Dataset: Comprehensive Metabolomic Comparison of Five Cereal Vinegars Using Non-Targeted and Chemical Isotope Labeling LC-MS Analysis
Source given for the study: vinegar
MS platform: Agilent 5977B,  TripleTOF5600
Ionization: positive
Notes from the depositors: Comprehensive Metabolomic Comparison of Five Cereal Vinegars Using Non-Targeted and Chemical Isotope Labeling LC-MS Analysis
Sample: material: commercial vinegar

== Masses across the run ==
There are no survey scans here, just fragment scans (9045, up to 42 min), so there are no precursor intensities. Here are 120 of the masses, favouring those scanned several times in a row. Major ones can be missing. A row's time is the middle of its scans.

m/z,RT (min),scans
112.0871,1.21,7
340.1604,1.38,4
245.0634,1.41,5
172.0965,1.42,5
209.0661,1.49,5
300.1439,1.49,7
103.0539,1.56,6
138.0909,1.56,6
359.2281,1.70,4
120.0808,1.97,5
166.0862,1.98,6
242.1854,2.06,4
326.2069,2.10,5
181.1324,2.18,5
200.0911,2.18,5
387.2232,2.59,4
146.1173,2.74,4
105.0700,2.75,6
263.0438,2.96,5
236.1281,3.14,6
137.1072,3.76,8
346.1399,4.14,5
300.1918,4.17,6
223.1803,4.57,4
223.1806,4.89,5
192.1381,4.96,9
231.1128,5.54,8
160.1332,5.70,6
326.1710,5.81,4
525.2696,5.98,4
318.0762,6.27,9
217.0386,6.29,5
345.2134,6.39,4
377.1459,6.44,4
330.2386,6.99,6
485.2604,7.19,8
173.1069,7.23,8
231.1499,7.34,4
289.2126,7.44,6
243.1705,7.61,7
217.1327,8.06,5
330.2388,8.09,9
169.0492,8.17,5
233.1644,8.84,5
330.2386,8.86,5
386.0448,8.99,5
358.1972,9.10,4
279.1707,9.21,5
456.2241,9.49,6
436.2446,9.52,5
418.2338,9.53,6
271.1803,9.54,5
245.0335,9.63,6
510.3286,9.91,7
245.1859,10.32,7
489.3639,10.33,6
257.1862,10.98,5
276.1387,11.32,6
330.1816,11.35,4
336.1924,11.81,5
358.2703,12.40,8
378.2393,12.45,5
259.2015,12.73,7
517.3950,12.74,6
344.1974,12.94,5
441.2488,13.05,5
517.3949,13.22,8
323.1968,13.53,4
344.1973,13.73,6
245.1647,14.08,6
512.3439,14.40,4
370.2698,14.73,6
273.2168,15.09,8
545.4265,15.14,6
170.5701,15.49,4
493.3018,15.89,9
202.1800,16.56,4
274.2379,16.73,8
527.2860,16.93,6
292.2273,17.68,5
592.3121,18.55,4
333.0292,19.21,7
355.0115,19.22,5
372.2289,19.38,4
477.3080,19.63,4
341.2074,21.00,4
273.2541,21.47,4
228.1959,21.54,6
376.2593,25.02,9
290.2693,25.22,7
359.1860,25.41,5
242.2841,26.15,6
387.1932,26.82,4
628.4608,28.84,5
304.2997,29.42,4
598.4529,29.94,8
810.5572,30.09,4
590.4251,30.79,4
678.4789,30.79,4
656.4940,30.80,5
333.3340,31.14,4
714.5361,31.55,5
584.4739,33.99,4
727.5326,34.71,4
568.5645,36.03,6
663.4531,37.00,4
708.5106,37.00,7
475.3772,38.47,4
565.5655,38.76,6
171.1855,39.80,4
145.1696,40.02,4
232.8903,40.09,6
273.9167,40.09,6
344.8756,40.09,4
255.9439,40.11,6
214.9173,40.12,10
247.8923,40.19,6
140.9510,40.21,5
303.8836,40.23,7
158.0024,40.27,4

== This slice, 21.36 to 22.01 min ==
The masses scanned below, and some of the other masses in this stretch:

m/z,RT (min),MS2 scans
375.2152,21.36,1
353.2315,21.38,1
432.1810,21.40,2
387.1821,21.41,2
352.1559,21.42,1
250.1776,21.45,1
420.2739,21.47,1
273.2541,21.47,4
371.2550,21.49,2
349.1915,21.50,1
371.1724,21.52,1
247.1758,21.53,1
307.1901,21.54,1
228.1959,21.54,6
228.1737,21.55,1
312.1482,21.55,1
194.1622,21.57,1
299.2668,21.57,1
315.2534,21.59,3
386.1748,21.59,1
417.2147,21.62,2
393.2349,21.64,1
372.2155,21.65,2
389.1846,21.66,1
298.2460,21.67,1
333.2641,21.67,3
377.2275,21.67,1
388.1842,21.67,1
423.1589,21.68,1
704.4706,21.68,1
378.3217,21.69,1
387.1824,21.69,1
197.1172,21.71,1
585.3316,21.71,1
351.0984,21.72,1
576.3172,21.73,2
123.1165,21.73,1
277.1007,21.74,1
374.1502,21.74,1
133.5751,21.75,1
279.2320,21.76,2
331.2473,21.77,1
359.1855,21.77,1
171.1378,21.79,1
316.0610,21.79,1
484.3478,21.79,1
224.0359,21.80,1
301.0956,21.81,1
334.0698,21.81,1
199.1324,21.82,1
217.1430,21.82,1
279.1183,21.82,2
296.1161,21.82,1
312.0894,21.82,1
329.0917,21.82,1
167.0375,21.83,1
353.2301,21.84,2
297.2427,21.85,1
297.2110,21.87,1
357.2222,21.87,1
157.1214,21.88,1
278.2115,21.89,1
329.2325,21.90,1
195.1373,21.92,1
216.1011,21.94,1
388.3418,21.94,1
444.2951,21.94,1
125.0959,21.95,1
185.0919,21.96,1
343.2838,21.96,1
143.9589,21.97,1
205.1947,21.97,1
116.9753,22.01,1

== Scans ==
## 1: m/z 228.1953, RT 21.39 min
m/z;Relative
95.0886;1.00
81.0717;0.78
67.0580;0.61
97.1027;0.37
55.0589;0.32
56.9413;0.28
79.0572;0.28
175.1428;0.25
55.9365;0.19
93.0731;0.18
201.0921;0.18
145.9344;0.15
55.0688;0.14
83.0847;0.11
Composition C13H26NO2+; not identified further. Some main peaks are unassigned, so the spectrum may be mixed.

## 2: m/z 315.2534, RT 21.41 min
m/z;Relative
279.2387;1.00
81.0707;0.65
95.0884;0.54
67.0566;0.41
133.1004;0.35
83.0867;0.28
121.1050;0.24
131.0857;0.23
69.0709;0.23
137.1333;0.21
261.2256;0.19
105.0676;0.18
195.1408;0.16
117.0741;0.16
Composition C18H35O4+; not identified further. A better scan would help confirm this. Some main peaks are unassigned, so the spectrum may be mixed.

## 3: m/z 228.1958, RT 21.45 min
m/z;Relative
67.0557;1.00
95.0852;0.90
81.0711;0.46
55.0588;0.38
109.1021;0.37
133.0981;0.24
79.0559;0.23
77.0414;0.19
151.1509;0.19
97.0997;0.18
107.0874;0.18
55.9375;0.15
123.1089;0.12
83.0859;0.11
Composition C13H26NO2+; not identified further. A better scan would help confirm this. Some main peaks are unassigned, so the spectrum may be mixed.

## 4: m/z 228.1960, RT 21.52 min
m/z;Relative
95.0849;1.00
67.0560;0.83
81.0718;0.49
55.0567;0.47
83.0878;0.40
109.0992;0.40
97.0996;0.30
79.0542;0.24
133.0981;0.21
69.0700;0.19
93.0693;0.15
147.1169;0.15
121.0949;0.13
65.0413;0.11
Composition C13H26NO2+; not identified further. A better scan would help confirm this. Some main peaks are unassigned, so the spectrum may be mixed.

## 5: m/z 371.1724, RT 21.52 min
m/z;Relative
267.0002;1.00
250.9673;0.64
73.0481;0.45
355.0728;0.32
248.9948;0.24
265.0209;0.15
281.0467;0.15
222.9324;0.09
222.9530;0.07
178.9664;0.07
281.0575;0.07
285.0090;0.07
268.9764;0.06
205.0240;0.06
Reads as siloxane background ion. (p = 0.95)

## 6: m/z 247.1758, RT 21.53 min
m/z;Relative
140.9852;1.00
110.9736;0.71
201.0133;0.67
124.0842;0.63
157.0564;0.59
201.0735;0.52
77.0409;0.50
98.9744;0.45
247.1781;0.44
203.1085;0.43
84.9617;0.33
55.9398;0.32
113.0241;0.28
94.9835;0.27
Unassigned.

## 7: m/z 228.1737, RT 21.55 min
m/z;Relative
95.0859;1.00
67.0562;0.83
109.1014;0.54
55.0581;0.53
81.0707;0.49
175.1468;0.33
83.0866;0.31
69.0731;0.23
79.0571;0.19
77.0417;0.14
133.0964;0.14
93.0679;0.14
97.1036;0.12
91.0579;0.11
Low-mass fragments fit 109.1014 C8H13+, 95.0859 C7H11+, 83.0866 C6H11+, 81.0707 C6H9+.

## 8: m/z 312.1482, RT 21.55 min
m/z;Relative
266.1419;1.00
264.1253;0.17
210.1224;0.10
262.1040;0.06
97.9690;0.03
Tentative formulas, best first: C18H19FN3O+ 0.21; C12H26NO6S+ 0.10.

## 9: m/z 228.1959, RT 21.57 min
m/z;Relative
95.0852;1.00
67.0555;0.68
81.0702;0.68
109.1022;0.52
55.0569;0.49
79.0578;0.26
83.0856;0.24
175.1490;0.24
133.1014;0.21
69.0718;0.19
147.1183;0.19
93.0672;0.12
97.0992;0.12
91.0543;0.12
Composition C13H26NO2+; not identified further. (p = 1.00).
Peak formulas, by exact mass:
- 175.1490 C13H19+ (2 H2O + NH3 lost)
- 133.1014 C10H13+
- 109.1022 C8H13+
- 95.0852 C7H11+
- 91.0543 C7H7+
- 83.0856 C6H11+
- 81.0702 C6H9+
- 67.0555 C5H7+

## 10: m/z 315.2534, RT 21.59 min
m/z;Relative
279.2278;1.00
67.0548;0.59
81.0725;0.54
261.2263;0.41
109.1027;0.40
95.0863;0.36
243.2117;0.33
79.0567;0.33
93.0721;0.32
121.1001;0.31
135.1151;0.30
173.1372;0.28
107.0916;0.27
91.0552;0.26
Best ion formula, uncertain: C18H35O4+. A better scan would help confirm this.

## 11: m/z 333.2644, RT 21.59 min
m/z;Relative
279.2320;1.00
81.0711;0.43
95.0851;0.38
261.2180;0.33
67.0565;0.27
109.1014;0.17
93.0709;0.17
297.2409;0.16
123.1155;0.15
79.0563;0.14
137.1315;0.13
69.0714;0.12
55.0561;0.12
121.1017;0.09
Best ion formula, uncertain: C18H37O5+. This ion alone may not settle the call. (p = 0.55).
Peak formulas, by exact mass:
- 297.2409 C18H33O3+ (2 H2O lost)
- 279.2320 C18H31O2+ (3 H2O lost)
- 121.1017 C9H13+
- 109.1014 C8H13+
- 95.0851 C7H11+
- 93.0709 C7H9+
- 81.0711 C6H9+

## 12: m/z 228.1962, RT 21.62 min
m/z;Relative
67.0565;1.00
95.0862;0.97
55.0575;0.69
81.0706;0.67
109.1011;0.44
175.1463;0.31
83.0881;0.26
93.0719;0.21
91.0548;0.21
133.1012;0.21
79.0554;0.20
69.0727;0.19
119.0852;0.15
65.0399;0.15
Composition C13H26NO2+; not identified further. (p = 1.00).
Peak formulas, by exact mass:
- 133.1012 C10H13+
- 119.0852 C9H11+
- 109.1011 C8H13+
- 95.0862 C7H11+
- 91.0548 C7H7+
- 81.0706 C6H9+
- 79.0554 C6H7+

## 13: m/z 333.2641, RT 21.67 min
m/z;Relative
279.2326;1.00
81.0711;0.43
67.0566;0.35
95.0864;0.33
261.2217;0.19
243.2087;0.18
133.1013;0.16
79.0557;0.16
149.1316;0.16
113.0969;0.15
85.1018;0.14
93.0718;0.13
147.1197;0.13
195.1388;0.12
Composition C18H37O5+; not identified further. This ion alone may not settle the call. (p = 0.90).
Peak formulas, by exact mass:
- 279.2326 C18H31O2+ (3 H2O lost)
- 261.2217 C18H29O+
- 149.1316 C11H17+
- 133.1013 C10H13+
- 113.0969 C7H13O+
- 95.0864 C7H11+
- 85.1018 C6H13+
- 81.0711 C6H9+

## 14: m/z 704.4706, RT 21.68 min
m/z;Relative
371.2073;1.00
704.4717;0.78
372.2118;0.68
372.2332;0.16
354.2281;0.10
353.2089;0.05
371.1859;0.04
Tentative formulas, best first: C33H71NO12P+ 0.12.

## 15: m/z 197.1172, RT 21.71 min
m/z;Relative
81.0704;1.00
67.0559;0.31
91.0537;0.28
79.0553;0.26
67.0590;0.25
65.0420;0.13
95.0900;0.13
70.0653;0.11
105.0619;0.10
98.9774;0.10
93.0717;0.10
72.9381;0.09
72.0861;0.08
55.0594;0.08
Low-mass fragments fit 81.0704 C6H9+, 79.0553 C6H7+.

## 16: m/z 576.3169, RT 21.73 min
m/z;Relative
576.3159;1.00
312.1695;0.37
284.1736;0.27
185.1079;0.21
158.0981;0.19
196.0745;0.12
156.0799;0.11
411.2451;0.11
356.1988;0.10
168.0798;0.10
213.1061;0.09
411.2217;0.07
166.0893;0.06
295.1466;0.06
Likely formula C32H41N5O5 ([M+H]+, ion C32H42N5O5+). (p = 0.80). Class: Carboxylic acids and derivatives.
Candidates for C32H41N5O5 [M+H]+, with the chance of each:
- CCC(C)C(OC(=O)NCc1ccccc1)C(=O)NC1(C(=O)NC(C(N)=O)C(C)C)CCc2[nH]c3ccccc3c2C1 12%
- Mauritine A, CC(C)C(NC(=O)C(C)N(C)C)C(=O)N1CCC2Oc3ccc(cc3)C=CNC(=O)C(Cc3ccccc3)NC(=O)C21 10%
- CCC(C)C(C(=O)NC1(C(=O)NC(C(N)=O)C(C)C)CCc2[nH]c3ccccc3c2C1)N(Cc1ccccc1)C(=O)O 9%
- CCC(C)C(NC(=O)OCc1ccccc1)C(=O)NC1(C(=O)NC(C(N)=O)C(C)C)CCc2[nH]c3ccccc3c2C1 6%
- CC(C)C(NC(=O)C(NC(=O)C1Cc2c([nH]c3ccccc23)CN1C)C(C)C)C(=O)NC(Cc1ccccc1)C(=O)O (in silico) 5%
- something else 58%
Peak formulas, by exact mass:
- 576.3159 precursor
- 411.2451 C28H31N2O+
- 411.2217 C28H29NO2+•
- 356.1988 C20H26N3O3+
- 185.1079 C12H13N2+
- 156.0799 C11H10N+

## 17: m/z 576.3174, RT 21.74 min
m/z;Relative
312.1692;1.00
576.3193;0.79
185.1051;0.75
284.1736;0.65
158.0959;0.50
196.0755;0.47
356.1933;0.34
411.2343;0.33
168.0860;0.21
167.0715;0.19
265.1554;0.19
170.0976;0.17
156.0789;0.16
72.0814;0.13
Likely formula C32H41N5O5 ([M+H]+, ion C32H42N5O5+). (p = 0.88).
Candidates for C32H41N5O5 [M+H]+, with the chance of each:
- CC(C)C(NC(=O)C(NC(=O)C1Cc2c([nH]c3ccccc23)CN1C)C(C)C)C(=O)NC(Cc1ccccc1)C(=O)O (in silico) 15%
- something else 85%
Peak formulas, by exact mass:
- 576.3193 precursor
- 411.2343 C29H31O2+
- 356.1933 C15H26N5O5+
- 265.1554 C14H21N2O3+
- 196.0755 C13H10NO+
- 170.0976 C12H12N+
- 168.0860 C5H14NO5+
- 167.0715 C9H11O3+
- 158.0959 C11H12N+
- 72.0814 C4H10N+

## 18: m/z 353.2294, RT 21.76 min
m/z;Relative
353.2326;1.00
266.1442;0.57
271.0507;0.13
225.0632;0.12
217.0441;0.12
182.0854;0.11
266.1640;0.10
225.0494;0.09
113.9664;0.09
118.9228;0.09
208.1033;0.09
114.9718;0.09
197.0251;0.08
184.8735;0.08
Best ion formula, uncertain: C18H34NaO5+. This ion alone may not settle the call.

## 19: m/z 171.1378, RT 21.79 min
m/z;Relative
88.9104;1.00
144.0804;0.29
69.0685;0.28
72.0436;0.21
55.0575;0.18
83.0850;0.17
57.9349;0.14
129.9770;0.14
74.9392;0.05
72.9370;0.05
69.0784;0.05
Likely formula C10H18O2 ([M+H]+, ion C10H19O2+). Some main peaks are unassigned, so the spectrum may be mixed.

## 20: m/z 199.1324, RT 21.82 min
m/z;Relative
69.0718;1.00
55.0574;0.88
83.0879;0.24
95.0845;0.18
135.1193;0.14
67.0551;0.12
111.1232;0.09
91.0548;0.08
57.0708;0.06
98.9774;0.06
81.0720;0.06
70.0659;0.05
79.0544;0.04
Composition C11H19O3+; not identified further. Some main peaks are unassigned, so the spectrum may be mixed.

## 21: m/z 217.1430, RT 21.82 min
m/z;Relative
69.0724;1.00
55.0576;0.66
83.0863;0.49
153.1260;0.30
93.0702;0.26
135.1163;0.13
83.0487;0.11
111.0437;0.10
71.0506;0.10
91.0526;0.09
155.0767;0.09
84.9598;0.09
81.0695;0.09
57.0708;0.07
Likely formula C11H20O4 ([M+H]+, ion C11H21O4+). Some main peaks are unassigned, so the spectrum may be mixed.

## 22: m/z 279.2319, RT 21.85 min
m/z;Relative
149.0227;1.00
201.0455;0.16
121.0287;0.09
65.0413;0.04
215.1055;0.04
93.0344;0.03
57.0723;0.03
Composition C18H31O2+; not identified further. A better scan would help confirm this. Some main peaks are unassigned, so the spectrum may be mixed.

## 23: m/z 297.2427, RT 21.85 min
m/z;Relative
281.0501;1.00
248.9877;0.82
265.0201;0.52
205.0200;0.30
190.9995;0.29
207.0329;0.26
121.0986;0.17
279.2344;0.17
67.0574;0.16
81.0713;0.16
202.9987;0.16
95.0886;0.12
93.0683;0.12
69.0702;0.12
Best ion formula, uncertain: C18H33O3+. The call may need more than this one scan. Some main peaks are unassigned, so the spectrum may be mixed.

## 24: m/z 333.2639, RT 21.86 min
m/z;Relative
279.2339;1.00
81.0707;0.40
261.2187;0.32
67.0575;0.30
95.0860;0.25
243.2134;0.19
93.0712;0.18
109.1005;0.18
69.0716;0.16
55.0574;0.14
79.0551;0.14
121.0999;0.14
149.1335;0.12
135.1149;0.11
Best ion formula, uncertain: C18H37O5+. This ion alone may not settle the call. (p = 0.53).
Peak formulas, by exact mass:
- 279.2339 C18H31O2+ (3 H2O lost)
- 149.1335 C11H17+
- 109.1005 C8H13+
- 95.0860 C7H11+
- 93.0712 C7H9+
- 81.0707 C6H9+
- 79.0551 C6H7+

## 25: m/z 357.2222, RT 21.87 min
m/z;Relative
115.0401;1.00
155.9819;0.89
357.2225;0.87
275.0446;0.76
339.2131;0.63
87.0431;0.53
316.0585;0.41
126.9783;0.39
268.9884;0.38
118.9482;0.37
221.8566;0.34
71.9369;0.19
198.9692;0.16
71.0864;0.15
Mass differences fit H2O to 339.2131. Low-mass fragments fit 87.0431 C4H7O2+, 71.0864 C5H11+.

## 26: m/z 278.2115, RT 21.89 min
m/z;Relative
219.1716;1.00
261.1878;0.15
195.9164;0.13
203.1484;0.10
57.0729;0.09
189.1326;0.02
Best ion formula, uncertain: C17H28NO2+. Some main peaks are unassigned, so the spectrum may be mixed.

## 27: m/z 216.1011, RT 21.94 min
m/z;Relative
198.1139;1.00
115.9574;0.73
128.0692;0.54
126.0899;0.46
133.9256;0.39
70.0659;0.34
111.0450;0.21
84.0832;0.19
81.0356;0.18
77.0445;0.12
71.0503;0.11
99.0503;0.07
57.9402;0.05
Low-mass fragments fit 111.0450 C6H7O2+, 71.0503 C4H7O+, 70.0659 C4H8N+. Commonly read as 70.0659 (proline immonium), though other structures fit.

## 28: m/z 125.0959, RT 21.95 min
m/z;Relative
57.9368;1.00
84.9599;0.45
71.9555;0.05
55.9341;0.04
Likely formula C8H12O ([M+H]+, ion C8H13O+). Some main peaks are unassigned, so the spectrum may be mixed.

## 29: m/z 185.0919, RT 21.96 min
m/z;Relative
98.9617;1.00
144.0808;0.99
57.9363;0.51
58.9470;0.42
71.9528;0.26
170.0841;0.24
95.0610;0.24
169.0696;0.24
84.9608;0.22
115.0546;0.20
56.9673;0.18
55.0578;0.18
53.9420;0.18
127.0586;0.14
Low-mass fragments fit 95.0610 C5H7N2+.

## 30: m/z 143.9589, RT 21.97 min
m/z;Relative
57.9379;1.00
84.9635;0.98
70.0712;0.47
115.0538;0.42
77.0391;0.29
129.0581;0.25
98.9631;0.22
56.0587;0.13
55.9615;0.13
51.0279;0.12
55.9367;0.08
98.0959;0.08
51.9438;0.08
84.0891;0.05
No annotation.

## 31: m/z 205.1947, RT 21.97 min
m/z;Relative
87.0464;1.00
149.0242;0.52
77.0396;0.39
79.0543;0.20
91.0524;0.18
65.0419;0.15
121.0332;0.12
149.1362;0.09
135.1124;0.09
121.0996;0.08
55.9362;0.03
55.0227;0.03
Best ion formula, uncertain: C15H25+. Some main peaks are unassigned, so the spectrum may be mixed.

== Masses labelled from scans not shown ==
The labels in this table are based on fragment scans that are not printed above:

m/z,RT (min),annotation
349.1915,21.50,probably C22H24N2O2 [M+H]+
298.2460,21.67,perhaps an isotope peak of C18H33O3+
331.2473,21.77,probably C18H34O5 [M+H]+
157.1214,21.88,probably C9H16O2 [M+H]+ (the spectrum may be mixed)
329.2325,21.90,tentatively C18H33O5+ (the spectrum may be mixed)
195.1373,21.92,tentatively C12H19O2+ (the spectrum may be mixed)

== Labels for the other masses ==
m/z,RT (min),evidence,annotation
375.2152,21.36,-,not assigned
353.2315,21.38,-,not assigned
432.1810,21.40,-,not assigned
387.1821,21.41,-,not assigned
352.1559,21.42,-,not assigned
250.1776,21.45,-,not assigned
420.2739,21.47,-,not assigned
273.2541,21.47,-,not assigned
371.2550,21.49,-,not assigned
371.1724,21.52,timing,probably [M+Na]+ of the molecule that gives 349.1915 (C22H24N2O2)
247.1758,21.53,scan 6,not assigned
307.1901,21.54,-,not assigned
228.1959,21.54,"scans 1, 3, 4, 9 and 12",probably C13H26NO2+ (the spectrum may be mixed)
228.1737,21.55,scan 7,not assigned
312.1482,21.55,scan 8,not assigned
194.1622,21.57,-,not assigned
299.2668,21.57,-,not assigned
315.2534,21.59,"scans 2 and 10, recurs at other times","probably C18H35O4+ (the spectrum may be mixed) (perhaps background, or a peak's tail)"
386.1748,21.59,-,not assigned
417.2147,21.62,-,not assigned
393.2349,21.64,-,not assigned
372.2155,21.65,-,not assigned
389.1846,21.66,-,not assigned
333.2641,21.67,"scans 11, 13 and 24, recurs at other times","tentatively C18H37O5+ (perhaps background, or a peak's tail)"
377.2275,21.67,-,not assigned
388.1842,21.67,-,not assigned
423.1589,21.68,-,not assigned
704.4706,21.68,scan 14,not assigned
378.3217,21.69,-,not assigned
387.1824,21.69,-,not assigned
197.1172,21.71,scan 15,not assigned
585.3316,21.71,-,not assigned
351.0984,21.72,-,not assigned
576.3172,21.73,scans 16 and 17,probably C32H41N5O5 [M+H]+
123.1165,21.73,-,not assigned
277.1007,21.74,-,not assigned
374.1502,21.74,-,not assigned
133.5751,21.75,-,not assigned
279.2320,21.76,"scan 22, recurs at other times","probably C18H31O2+ (the spectrum may be mixed) (perhaps background, or a peak's tail)"
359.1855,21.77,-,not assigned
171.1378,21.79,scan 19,probably C10H18O2 [M+H]+ (the spectrum may be mixed)
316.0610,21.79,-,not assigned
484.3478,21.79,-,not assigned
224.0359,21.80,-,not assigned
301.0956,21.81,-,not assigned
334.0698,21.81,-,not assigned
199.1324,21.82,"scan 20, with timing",probably [M+H-H2O]+ of the molecule that gives 217.1430 (C11H20O4)
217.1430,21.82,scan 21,probably C11H20O4 [M+H]+ (the spectrum may be mixed)
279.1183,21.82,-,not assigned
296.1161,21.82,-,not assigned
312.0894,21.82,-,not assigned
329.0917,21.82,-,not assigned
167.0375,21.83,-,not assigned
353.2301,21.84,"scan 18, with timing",probably [M+Na]+ of the molecule that gives 331.2473 (C18H34O5)
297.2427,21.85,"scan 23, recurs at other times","tentatively C18H33O3+ (the spectrum may be mixed) (perhaps background, or a peak's tail)"
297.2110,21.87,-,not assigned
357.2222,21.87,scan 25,not assigned
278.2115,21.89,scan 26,tentatively C17H28NO2+ (the spectrum may be mixed)
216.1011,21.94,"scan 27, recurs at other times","not assigned (perhaps background, or a peak's tail)"
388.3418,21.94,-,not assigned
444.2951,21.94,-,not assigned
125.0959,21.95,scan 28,probably C8H12O [M+H]+ (the spectrum may be mixed)
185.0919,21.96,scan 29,not assigned
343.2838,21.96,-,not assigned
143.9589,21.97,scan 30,not assigned
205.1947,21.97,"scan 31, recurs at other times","tentatively C15H25+ (the spectrum may be mixed) (perhaps background, or a peak's tail)"
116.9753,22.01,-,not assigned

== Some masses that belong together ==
- At 21.50 min, 2 masses probably come from one molecule, C22H24N2O2: 349.1915 [M+H]+ and 371.1724 [M+Na]+.
- At 21.77 min, 2 masses probably come from one molecule, C18H34O5: 331.2473 [M+H]+ and 353.2301 [M+Na]+.
- At 21.82 min, 2 masses probably come from one molecule, C11H20O4: 217.1430 [M+H]+ and 199.1324 [M+H-H2O]+.